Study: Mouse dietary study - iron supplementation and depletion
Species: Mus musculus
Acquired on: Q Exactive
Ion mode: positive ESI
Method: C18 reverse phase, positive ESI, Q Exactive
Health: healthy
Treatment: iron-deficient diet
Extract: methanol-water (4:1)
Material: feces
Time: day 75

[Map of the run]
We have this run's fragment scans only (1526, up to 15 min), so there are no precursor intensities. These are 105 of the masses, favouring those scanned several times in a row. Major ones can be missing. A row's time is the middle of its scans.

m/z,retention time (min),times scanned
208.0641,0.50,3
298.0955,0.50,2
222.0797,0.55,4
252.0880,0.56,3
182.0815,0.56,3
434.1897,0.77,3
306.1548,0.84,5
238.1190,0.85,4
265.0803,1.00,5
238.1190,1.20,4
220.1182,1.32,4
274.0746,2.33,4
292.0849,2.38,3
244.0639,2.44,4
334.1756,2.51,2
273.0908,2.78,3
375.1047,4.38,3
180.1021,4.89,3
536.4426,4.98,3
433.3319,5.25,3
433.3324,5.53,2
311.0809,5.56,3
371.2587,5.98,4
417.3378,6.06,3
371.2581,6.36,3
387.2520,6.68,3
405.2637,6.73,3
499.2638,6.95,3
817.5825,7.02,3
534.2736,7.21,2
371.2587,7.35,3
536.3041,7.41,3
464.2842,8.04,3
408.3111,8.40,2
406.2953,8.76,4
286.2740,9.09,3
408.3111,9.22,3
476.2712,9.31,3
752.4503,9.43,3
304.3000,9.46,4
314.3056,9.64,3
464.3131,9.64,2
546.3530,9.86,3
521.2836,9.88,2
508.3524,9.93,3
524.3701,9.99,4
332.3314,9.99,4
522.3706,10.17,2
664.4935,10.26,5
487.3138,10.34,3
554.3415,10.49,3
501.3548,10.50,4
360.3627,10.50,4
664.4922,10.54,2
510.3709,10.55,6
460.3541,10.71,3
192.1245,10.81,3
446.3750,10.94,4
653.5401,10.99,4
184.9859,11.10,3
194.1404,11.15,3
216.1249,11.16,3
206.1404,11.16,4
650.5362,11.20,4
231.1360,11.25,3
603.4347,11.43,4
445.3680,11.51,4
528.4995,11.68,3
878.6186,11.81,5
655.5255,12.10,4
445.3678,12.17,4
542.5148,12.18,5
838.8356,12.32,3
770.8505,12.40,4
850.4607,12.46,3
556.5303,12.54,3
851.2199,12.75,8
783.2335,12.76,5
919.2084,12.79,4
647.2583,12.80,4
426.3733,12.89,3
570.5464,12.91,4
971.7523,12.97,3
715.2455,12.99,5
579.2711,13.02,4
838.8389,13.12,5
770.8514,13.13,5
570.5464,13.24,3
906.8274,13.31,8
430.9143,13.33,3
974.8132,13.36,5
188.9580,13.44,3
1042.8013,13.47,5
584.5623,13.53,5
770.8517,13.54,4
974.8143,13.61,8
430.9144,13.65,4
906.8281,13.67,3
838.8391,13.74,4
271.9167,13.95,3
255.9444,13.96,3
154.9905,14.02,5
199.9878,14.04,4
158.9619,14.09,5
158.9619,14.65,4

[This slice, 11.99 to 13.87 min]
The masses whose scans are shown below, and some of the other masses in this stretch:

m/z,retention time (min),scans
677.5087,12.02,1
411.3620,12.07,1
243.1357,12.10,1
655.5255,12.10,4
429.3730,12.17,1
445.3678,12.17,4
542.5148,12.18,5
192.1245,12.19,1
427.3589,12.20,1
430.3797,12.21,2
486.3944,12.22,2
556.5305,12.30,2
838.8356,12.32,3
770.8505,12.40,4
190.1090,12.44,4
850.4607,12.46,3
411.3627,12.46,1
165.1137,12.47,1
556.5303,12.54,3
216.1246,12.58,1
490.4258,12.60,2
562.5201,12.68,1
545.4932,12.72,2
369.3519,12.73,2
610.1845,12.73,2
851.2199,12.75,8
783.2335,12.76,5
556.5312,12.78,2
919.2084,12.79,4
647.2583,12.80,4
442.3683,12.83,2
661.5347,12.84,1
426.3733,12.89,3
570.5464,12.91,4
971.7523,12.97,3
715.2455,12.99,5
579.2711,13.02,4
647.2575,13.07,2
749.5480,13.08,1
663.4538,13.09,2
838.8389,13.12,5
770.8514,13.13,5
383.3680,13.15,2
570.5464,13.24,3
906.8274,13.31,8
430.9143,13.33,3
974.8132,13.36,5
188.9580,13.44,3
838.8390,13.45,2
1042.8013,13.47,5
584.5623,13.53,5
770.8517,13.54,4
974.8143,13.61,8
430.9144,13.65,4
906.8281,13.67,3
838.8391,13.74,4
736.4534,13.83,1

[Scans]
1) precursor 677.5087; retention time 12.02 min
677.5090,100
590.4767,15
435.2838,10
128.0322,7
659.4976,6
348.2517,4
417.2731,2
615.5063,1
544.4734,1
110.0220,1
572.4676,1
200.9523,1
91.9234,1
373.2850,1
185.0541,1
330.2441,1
Ion C37H70N2NaO7+, likely [M+Na]+ of C37H70N2O7; structure open. (p = 0.98).
Peak formulas, by exact mass: 677.5090 precursor; 659.4976 C37H68N2NaO6+ (loss of H2O); 590.4767 C34H65NNaO5+ (loss of C3H5NO2); 435.2838 C22H40N2NaO5+; 417.2731 C22H38N2NaO4+; 373.2850 C21H38N2NaO2+; 348.2517 C19H35NNaO3+; 128.0322 C3H7NNaO3+; 110.0220 C3H5NNaO2+
Chance of each structure for C37H70N2O7 [M+Na]+: CC(C)CCCCCCCCCCCC(=O)OC(CCCCCCCCCCCC(C)C)CC(=O)NCC(=O)NC(CO)C(=O)O (50%); NAGlySer 15:0/17:0, CCCCCCCCCCCCCCC(=O)OC(CCCCCCCC)CCCCCCCC(=O)NCC(=O)NC(CO)C(=O)O (11%); CCCC(C)CCCCCCCCCC(CC(=O)NCC(=O)NC(CO)C(=O)O)OC(=O)CCCCCCCCCCCC(C)C (4%); none of these (35%)

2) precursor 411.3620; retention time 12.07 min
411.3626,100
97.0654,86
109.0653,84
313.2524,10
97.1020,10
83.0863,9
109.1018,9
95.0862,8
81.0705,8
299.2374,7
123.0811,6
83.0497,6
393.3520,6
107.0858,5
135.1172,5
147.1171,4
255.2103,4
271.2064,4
Ion C29H47O+, likely [M+H]+ of C29H46O; structure open. (p = 0.98).
Peak formulas, by exact mass: 411.3626 precursor; 393.3520 C29H45+ (loss of H2O); 313.2524 C22H33O+ (loss of C7H14); 299.2374 C21H31O+; 271.2064 C19H27O+; 147.1171 C11H15+; 135.1172 C10H15+; 123.0811 C8H11O+; 109.1018 C8H13+; 109.0653 C7H9O+; 107.0858 C8H11+; 97.1020 C7H13+; 97.0654 C6H9O+; 95.0862 C7H11+; 83.0863 C6H11+; 83.0497 C5H7O+; 81.0705 C6H9+
Chance of each structure for C29H46O [M+H]+: Stigmasta-4,22-dien-3-one, CCC(C=CC(C)C1CCC2C3CCC4=CC(=O)CCC4(C)C3CCC12C)C(C)C (21%); C=C(CCC(C)C1CCC2C3CCC4=CC(=O)CCC4(C)C3CCC12C)C(C)CC (3%); none of these (76%)

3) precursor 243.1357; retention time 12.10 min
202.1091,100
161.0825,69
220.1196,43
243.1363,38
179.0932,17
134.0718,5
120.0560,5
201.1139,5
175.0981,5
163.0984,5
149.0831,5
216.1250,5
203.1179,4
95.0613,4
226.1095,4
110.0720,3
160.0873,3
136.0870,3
Composition C12H15N6+; not identified further. This ion alone may not settle the call. (p = 0.97).
Peak formulas, by exact mass: 243.1363 precursor; 216.1250 C11H14N5+ (loss of HCN); 202.1091 C10H12N5+ (loss of C2H3N); 201.1139 C11H13N4+ (loss of CH2N2); 175.0981 C9H11N4+ (loss of C3H4N2); 163.0984 C8H11N4+ (loss of C4H4N2); 161.0825 C8H9N4+ (loss of C4H6N2); 149.0831 C7H9N4+ (loss of C5H6N2); 134.0718 C7H8N3+; 120.0560 C6H6N3+

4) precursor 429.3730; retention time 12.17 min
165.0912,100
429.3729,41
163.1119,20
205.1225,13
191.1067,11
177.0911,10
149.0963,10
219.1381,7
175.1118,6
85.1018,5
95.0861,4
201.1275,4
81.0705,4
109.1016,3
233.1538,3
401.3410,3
Composition C29H49O2+; not identified further. (p = 0.99).
Peak formulas, by exact mass: 429.3729 precursor; 219.1381 C14H19O2+; 205.1225 C13H17O2+; 201.1275 C14H17O+; 191.1067 C12H15O2+; 177.0911 C11H13O2+; 175.1118 C12H15O+; 165.0912 C10H13O2+; 163.1119 C11H15O+; 149.0963 C10H13O+; 95.0861 C7H11+; 85.1018 C6H13+

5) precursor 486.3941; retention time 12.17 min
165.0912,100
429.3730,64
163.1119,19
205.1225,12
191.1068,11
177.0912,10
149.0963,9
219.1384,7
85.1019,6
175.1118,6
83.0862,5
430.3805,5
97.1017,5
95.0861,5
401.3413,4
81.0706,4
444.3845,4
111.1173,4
Composition C31H52NO3+; not identified further. (p = 0.98). Class: Prenol lipids.
Peak formulas, by exact mass: 429.3730 C29H49O2+ (loss of C2H3NO); 401.3413 C27H45O2+ (loss of C4H7NO); 219.1384 C14H19O2+; 205.1225 C13H17O2+; 191.1068 C12H15O2+; 177.0912 C11H13O2+; 175.1118 C12H15O+; 165.0912 C10H13O2+; 163.1119 C11H15O+; 149.0963 C10H13O+; 97.1017 C7H13+; 95.0861 C7H11+; 85.1019 C6H13+; 83.0862 C6H11+; 81.0706 C6H9+

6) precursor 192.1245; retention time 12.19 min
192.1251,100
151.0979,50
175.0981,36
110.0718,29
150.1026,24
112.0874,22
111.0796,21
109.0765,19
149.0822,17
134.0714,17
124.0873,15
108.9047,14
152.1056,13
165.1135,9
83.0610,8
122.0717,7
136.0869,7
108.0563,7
Composition C9H14N5+; not identified further. (p = 1.00).
Peak formulas, by exact mass: 192.1251 precursor; 175.0981 C9H11N4+ (loss of NH3); 165.1135 C8H13N4+ (loss of HCN); 152.1056 C7H12N4+•; 151.0979 C7H11N4+ (loss of C2H3N); 150.1026 C8H12N3+ (loss of CH2N2); 149.0822 C7H9N4+ (loss of C2H5N); 136.0869 C7H10N3+ (loss of C2H4N2); 134.0714 C7H8N3+ (loss of C2H6N2); 124.0873 C6H10N3+ (loss of C3H4N2); 122.0717 C6H8N3+ (loss of C3H6N2); 112.0874 C5H10N3+ (loss of C4H4N2); 110.0718 C5H8N3+ (loss of C4H6N2); 109.0765 C6H9N2+ (loss of C3H5N3); 108.0563 C5H6N3+ (loss of C4H8N2); 83.0610 C4H7N2+

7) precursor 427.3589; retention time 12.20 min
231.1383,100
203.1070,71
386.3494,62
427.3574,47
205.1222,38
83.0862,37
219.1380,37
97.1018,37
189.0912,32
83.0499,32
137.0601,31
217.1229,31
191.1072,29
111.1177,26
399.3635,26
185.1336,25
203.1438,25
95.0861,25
Composition C29H47O2+; not identified further. Possibly formed in the source. (p = 0.94).
Peak formulas, by exact mass: 427.3574 precursor; 399.3635 C28H47O+ (loss of CO); 231.1383 C15H19O2+; 219.1380 C14H19O2+; 217.1229 C14H17O2+; 205.1222 C13H17O2+; 203.1438 C14H19O+; 203.1070 C13H15O2+; 191.1072 C12H15O2+; 189.0912 C12H13O2+; 185.1336 C14H17+; 137.0601 C8H9O2+; 111.1177 C8H15+; 97.1018 C7H13+; 95.0861 C7H11+; 83.0862 C6H11+; 83.0499 C5H7O+

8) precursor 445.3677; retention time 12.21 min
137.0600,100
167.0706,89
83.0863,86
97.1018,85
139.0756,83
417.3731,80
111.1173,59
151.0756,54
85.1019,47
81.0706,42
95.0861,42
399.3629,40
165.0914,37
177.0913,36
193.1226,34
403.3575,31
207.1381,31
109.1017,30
Composition C29H49O3+; not identified further. (p = 0.91).
Peak formulas, by exact mass: 417.3731 C28H49O2+ (loss of CO); 403.3575 C27H47O2+ (loss of C2H2O); 399.3629 C28H47O+ (loss of CH2O2); 207.1381 C13H19O2+; 193.1226 C12H17O2+; 177.0913 C11H13O2+; 167.0706 C9H11O3+; 165.0914 C10H13O2+; 151.0756 C9H11O2+; 139.0756 C8H11O2+; 137.0600 C8H9O2+; 111.1173 C8H15+; 109.1017 C8H13+; 97.1018 C7H13+; 95.0861 C7H11+; 85.1019 C6H13+; 83.0863 C6H11+; 81.0706 C6H9+

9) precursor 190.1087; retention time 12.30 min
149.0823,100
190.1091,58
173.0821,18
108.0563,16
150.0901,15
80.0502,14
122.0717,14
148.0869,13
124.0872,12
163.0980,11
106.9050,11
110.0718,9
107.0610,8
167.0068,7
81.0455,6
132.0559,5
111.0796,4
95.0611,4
Composition C9H12N5+; not identified further. (p = 0.99).
Peak formulas, by exact mass: 190.1091 precursor; 173.0821 C9H9N4+ (loss of NH3); 163.0980 C8H11N4+ (loss of HCN); 150.0901 C7H10N4+•; 149.0823 C7H9N4+ (loss of C2H3N); 148.0869 C8H10N3+ (loss of CH2N2); 132.0559 C7H6N3+ (loss of C2H6N2); 124.0872 C6H10N3+ (loss of C3H2N2); 122.0717 C6H8N3+ (loss of C3H4N2); 110.0718 C5H8N3+ (loss of C4H4N2); 108.0563 C5H6N3+ (loss of C4H6N2); 107.0610 C6H7N2+ (loss of C3H5N3); 81.0455 C4H5N2+; 80.0502 C5H6N+

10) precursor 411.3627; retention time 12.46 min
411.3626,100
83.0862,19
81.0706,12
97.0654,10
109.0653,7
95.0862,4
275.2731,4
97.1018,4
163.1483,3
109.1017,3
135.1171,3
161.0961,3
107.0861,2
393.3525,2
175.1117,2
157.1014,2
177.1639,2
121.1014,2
Ion C29H47O+, likely [M+H]+ of C29H46O; structure open. (p = 0.93).
Peak formulas, by exact mass: 411.3626 precursor; 393.3525 C29H45+ (loss of H2O); 275.2731 C20H35+; 177.1639 C13H21+; 175.1117 C12H15O+; 163.1483 C12H19+; 161.0961 C11H13O+; 157.1014 C12H13+; 135.1171 C10H15+; 121.1014 C9H13+; 109.1017 C8H13+; 109.0653 C7H9O+; 107.0861 C8H11+; 97.1018 C7H13+; 97.0654 C6H9O+; 95.0862 C7H11+; 83.0862 C6H11+; 81.0706 C6H9+
Chance of each structure for C29H46O [M+H]+: Stigmasta-4,22-dien-3-one, CCC(C=CC(C)C1CCC2C3CCC4=CC(=O)CCC4(C)C3CCC12C)C(C)C (49%); none of these (51%)

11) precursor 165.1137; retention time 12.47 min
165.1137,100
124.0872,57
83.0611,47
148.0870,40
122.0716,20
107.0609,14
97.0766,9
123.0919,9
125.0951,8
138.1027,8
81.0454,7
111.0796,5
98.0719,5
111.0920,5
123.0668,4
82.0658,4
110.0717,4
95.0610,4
Composition C8H13N4+; not identified further. (p = 1.00).
Peak formulas, by exact mass: 165.1137 precursor; 148.0870 C8H10N3+ (loss of NH3); 138.1027 C7H12N3+ (loss of HCN); 124.0872 C6H10N3+ (loss of C2H3N); 123.0919 C7H11N2+ (loss of CH2N2); 123.0668 C5H7N4+ (loss of C3H6); 122.0716 C6H8N3+ (loss of C2H5N); 111.0920 C6H11N2+ (loss of C2H2N2); 110.0717 C5H8N3+ (loss of C3H5N); 107.0609 C6H7N2+ (loss of C2H6N2); 98.0719 C4H8N3+ (loss of C4H5N); 97.0766 C5H9N2+ (loss of C3H4N2); 95.0610 C5H7N2+ (loss of C3H6N2); 83.0611 C4H7N2+ (loss of C4H6N2); 82.0658 C5H8N+ (loss of C3H5N3); 81.0454 C4H5N2+ (loss of C4H8N2)

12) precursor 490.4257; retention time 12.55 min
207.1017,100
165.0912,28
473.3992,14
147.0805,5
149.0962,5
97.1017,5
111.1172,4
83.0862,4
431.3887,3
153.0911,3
Neutral formula C31H52O3 ([M+NH4]+); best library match alpha-TOCHOPHERYL ACETATE, SMILES CC(=O)Oc1c(C)c(C)c2c(c1C)CCC(C)(CCCC(C)CCCC(C)CCCC(C)C)O2. The spectrum does not place double bonds or branches.
Peak formulas, by exact mass: 431.3887 C29H51O2+ (loss of C2H5NO); 207.1017 C12H15O3+; 165.0912 C10H13O2+; 153.0911 C9H13O2+; 149.0962 C10H13O+; 147.0805 C10H11O+; 111.1172 C8H15+; 97.1017 C7H13+; 83.0862 C6H11+

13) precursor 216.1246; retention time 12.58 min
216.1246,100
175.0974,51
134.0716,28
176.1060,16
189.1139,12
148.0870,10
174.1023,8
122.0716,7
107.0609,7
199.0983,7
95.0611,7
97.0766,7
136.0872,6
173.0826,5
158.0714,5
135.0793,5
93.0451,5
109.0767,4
Composition C11H14N5+; not identified further. (p = 1.00).
Peak formulas, by exact mass: 216.1246 precursor; 199.0983 C11H11N4+ (loss of NH3); 189.1139 C10H13N4+ (loss of HCN); 176.1060 C9H12N4+•; 175.0974 C9H11N4+ (loss of C2H3N); 174.1023 C10H12N3+ (loss of CH2N2); 173.0826 C9H9N4+ (loss of C2H5N); 158.0714 C9H8N3+ (loss of C2H6N2); 148.0870 C8H10N3+ (loss of C3H4N2); 136.0872 C7H10N3+ (loss of C4H4N2); 134.0716 C7H8N3+ (loss of C4H6N2); 122.0716 C6H8N3+ (loss of C5H6N2); 109.0767 C6H9N2+; 107.0609 C6H7N2+; 97.0766 C5H9N2+; 95.0611 C5H7N2+; 93.0451 C5H5N2+

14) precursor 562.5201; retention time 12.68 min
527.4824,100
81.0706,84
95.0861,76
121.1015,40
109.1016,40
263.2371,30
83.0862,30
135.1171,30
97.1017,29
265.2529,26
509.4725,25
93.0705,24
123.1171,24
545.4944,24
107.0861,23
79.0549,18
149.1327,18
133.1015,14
Tentative composition C36H68NO3+. This ion alone may not settle the call. (p = 0.87).
Peak formulas, by exact mass: 545.4944 C36H65O3+ (loss of NH3); 527.4824 C36H63O2+ (loss of H2O + NH3); 509.4725 C36H61O+ (loss of 2 H2O + NH3); 265.2529 C18H33O+; 263.2371 C18H31O+; 149.1327 C11H17+; 135.1171 C10H15+; 133.1015 C10H13+; 123.1171 C9H15+; 121.1015 C9H13+; 109.1016 C8H13+; 107.0861 C8H11+; 97.1017 C7H13+; 95.0861 C7H11+; 93.0705 C7H9+; 83.0862 C6H11+; 81.0706 C6H9+; 79.0549 C6H7+

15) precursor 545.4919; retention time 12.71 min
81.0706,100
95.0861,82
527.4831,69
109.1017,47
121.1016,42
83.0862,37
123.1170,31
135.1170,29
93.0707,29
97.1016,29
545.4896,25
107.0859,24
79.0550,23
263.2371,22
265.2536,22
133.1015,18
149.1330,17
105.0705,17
Composition C36H65O3+; not identified further. (p = 0.99).
Peak formulas, by exact mass: 545.4896 precursor; 527.4831 C36H63O2+ (loss of H2O); 265.2536 C18H33O+; 263.2371 C18H31O+; 149.1330 C11H17+; 135.1170 C10H15+; 133.1015 C10H13+; 123.1170 C9H15+; 121.1016 C9H13+; 109.1017 C8H13+; 107.0859 C8H11+; 105.0705 C8H9+; 97.1016 C7H13+; 95.0861 C7H11+; 93.0707 C7H9+; 83.0862 C6H11+; 81.0706 C6H9+; 79.0550 C6H7+

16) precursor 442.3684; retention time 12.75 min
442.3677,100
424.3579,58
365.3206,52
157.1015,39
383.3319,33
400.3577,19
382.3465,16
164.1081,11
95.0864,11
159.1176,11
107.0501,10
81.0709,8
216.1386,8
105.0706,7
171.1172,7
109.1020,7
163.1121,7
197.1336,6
Composition C29H48NO2+; not identified further. (p = 0.92).
Peak formulas, by exact mass: 442.3677 precursor; 424.3579 C29H46NO+ (loss of H2O); 400.3577 C27H46NO+ (loss of C2H2O); 383.3319 C27H43O+ (loss of C2H5NO); 382.3465 C27H44N+ (loss of C2H4O2); 365.3206 C27H41+ (loss of C2H7NO2); 216.1386 C14H18NO+; 197.1336 C15H17+; 171.1172 C13H15+; 164.1081 C10H14NO+; 163.1121 C11H15O+; 159.1176 C12H15+; 157.1015 C12H13+; 109.1020 C8H13+; 107.0501 C7H7O+; 105.0706 C8H9+; 95.0864 C7H11+; 81.0709 C6H9+

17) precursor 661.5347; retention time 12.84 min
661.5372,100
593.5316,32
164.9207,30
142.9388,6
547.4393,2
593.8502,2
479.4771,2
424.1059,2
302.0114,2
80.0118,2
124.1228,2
Likely inorganic or metal-containing ion. (p = 0.65)

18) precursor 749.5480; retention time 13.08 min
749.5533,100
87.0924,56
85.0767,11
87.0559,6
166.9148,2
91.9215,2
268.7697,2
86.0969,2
Small ions: 87.0924 C4H11N2+, 87.0559 C3H7N2O+, 85.0767 C4H9N2+.

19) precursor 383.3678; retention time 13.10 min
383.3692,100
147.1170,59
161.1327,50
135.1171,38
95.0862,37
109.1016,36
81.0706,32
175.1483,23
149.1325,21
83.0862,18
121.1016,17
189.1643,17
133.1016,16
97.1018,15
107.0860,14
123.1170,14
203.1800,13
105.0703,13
Composition C28H47+; not identified further. (p = 1.00).
Peak formulas, by exact mass: 383.3692 precursor; 203.1800 C15H23+; 189.1643 C14H21+; 175.1483 C13H19+; 161.1327 C12H17+; 149.1325 C11H17+; 147.1170 C11H15+; 135.1171 C10H15+; 133.1016 C10H13+; 123.1170 C9H15+; 121.1016 C9H13+; 109.1016 C8H13+; 107.0860 C8H11+; 105.0703 C8H9+; 97.1018 C7H13+; 95.0862 C7H11+; 83.0862 C6H11+; 81.0706 C6H9+

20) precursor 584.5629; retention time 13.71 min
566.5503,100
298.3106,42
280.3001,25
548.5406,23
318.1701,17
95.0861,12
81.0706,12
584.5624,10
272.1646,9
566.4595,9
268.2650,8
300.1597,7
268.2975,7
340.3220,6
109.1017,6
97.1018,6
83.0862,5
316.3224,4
Ion C36H74NO4+, likely [M+H]+ of C36H73NO4; structure open. (p = 0.96).
Peak formulas, by exact mass: 584.5624 precursor; 566.5503 C36H72NO3+ (loss of H2O); 548.5406 C36H70NO2+ (loss of 2 H2O); 340.3220 C21H42NO2+; 316.3224 C19H42NO2+; 298.3106 C19H40NO+; 280.3001 C19H38N+; 268.2650 C17H34NO+; 109.1017 C8H13+; 97.1018 C7H13+; 95.0861 C7H11+; 83.0862 C6H11+; 81.0706 C6H9+

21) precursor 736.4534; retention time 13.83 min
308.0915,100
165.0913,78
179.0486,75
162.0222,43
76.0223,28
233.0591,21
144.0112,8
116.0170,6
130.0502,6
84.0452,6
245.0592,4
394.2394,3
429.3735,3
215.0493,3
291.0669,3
Ion C39H66N3O8S+, likely [M+H]+ of C39H65N3O8S; structure open. (p = 0.96).
Peak formulas, by exact mass: 245.0592 C9H13N2O4S+; 233.0591 C8H13N2O4S+; 179.0486 C5H11N2O3S+; 165.0913 C10H13O2+; 162.0222 C5H8NO3S+; 144.0112 C5H6NO2S+; 130.0502 C5H8NO3+; 116.0170 C4H6NOS+; 84.0452 C4H6NO+; 76.0223 C2H6NS+

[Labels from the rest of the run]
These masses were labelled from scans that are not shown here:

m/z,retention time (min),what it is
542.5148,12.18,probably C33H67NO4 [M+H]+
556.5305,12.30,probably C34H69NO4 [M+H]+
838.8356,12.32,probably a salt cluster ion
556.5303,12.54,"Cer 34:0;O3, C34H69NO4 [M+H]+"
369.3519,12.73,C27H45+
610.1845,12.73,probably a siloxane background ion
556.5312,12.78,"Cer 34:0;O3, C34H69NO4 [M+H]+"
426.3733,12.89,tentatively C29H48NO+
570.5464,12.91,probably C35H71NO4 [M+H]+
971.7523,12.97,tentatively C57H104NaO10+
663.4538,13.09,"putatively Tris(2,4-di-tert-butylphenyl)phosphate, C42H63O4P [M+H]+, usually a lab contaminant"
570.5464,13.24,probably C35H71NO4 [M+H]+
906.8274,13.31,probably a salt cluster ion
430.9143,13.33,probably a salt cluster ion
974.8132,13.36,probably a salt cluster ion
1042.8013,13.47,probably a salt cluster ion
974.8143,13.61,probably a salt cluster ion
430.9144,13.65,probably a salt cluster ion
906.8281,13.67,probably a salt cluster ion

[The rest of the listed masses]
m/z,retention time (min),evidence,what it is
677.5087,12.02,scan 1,probably C37H70N2O7 [M+Na]+
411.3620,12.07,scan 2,probably C29H46O [M+H]+
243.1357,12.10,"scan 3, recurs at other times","probably C12H15N6+ (perhaps background, or a peak's tail)"
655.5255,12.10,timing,probably [M+H]+ of the molecule that gives 677.5087 (C37H70N2O7)
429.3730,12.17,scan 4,C29H49O2+
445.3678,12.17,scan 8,C29H49O3+
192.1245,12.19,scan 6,C9H14N5+
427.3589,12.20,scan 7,probably C29H47O2+
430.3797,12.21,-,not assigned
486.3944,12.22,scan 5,C31H52NO3+
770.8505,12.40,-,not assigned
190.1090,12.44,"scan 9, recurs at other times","C9H12N5+ (perhaps background, or a peak's tail)"
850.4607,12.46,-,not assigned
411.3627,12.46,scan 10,probably C29H46O [M+H]+
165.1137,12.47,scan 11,C8H13N4+
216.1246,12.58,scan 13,C11H14N5+
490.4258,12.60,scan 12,"putatively alpha-TOCHOPHERYL ACETATE or an isomer, C31H52O3 [M+NH4]+"
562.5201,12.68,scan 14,tentatively C36H68NO3+
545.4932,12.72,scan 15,C36H65O3+
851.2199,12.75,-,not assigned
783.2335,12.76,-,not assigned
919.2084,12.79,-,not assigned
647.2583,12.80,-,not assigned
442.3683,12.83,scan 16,C29H48NO2+
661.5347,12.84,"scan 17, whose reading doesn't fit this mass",not assigned
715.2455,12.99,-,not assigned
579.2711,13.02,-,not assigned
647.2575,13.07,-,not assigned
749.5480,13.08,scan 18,not assigned
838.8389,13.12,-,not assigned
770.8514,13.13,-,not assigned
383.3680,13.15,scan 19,C28H47+
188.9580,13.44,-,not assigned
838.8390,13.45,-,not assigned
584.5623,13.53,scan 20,probably C36H73NO4 [M+H]+
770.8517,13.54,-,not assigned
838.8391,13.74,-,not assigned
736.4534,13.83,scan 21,probably C39H65N3O8S [M+H]+

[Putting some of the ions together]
- At 12.02 min, 2 masses probably come from one molecule, C37H70N2O7: 677.5087 [M+Na]+ and 655.5255 [M+H]+.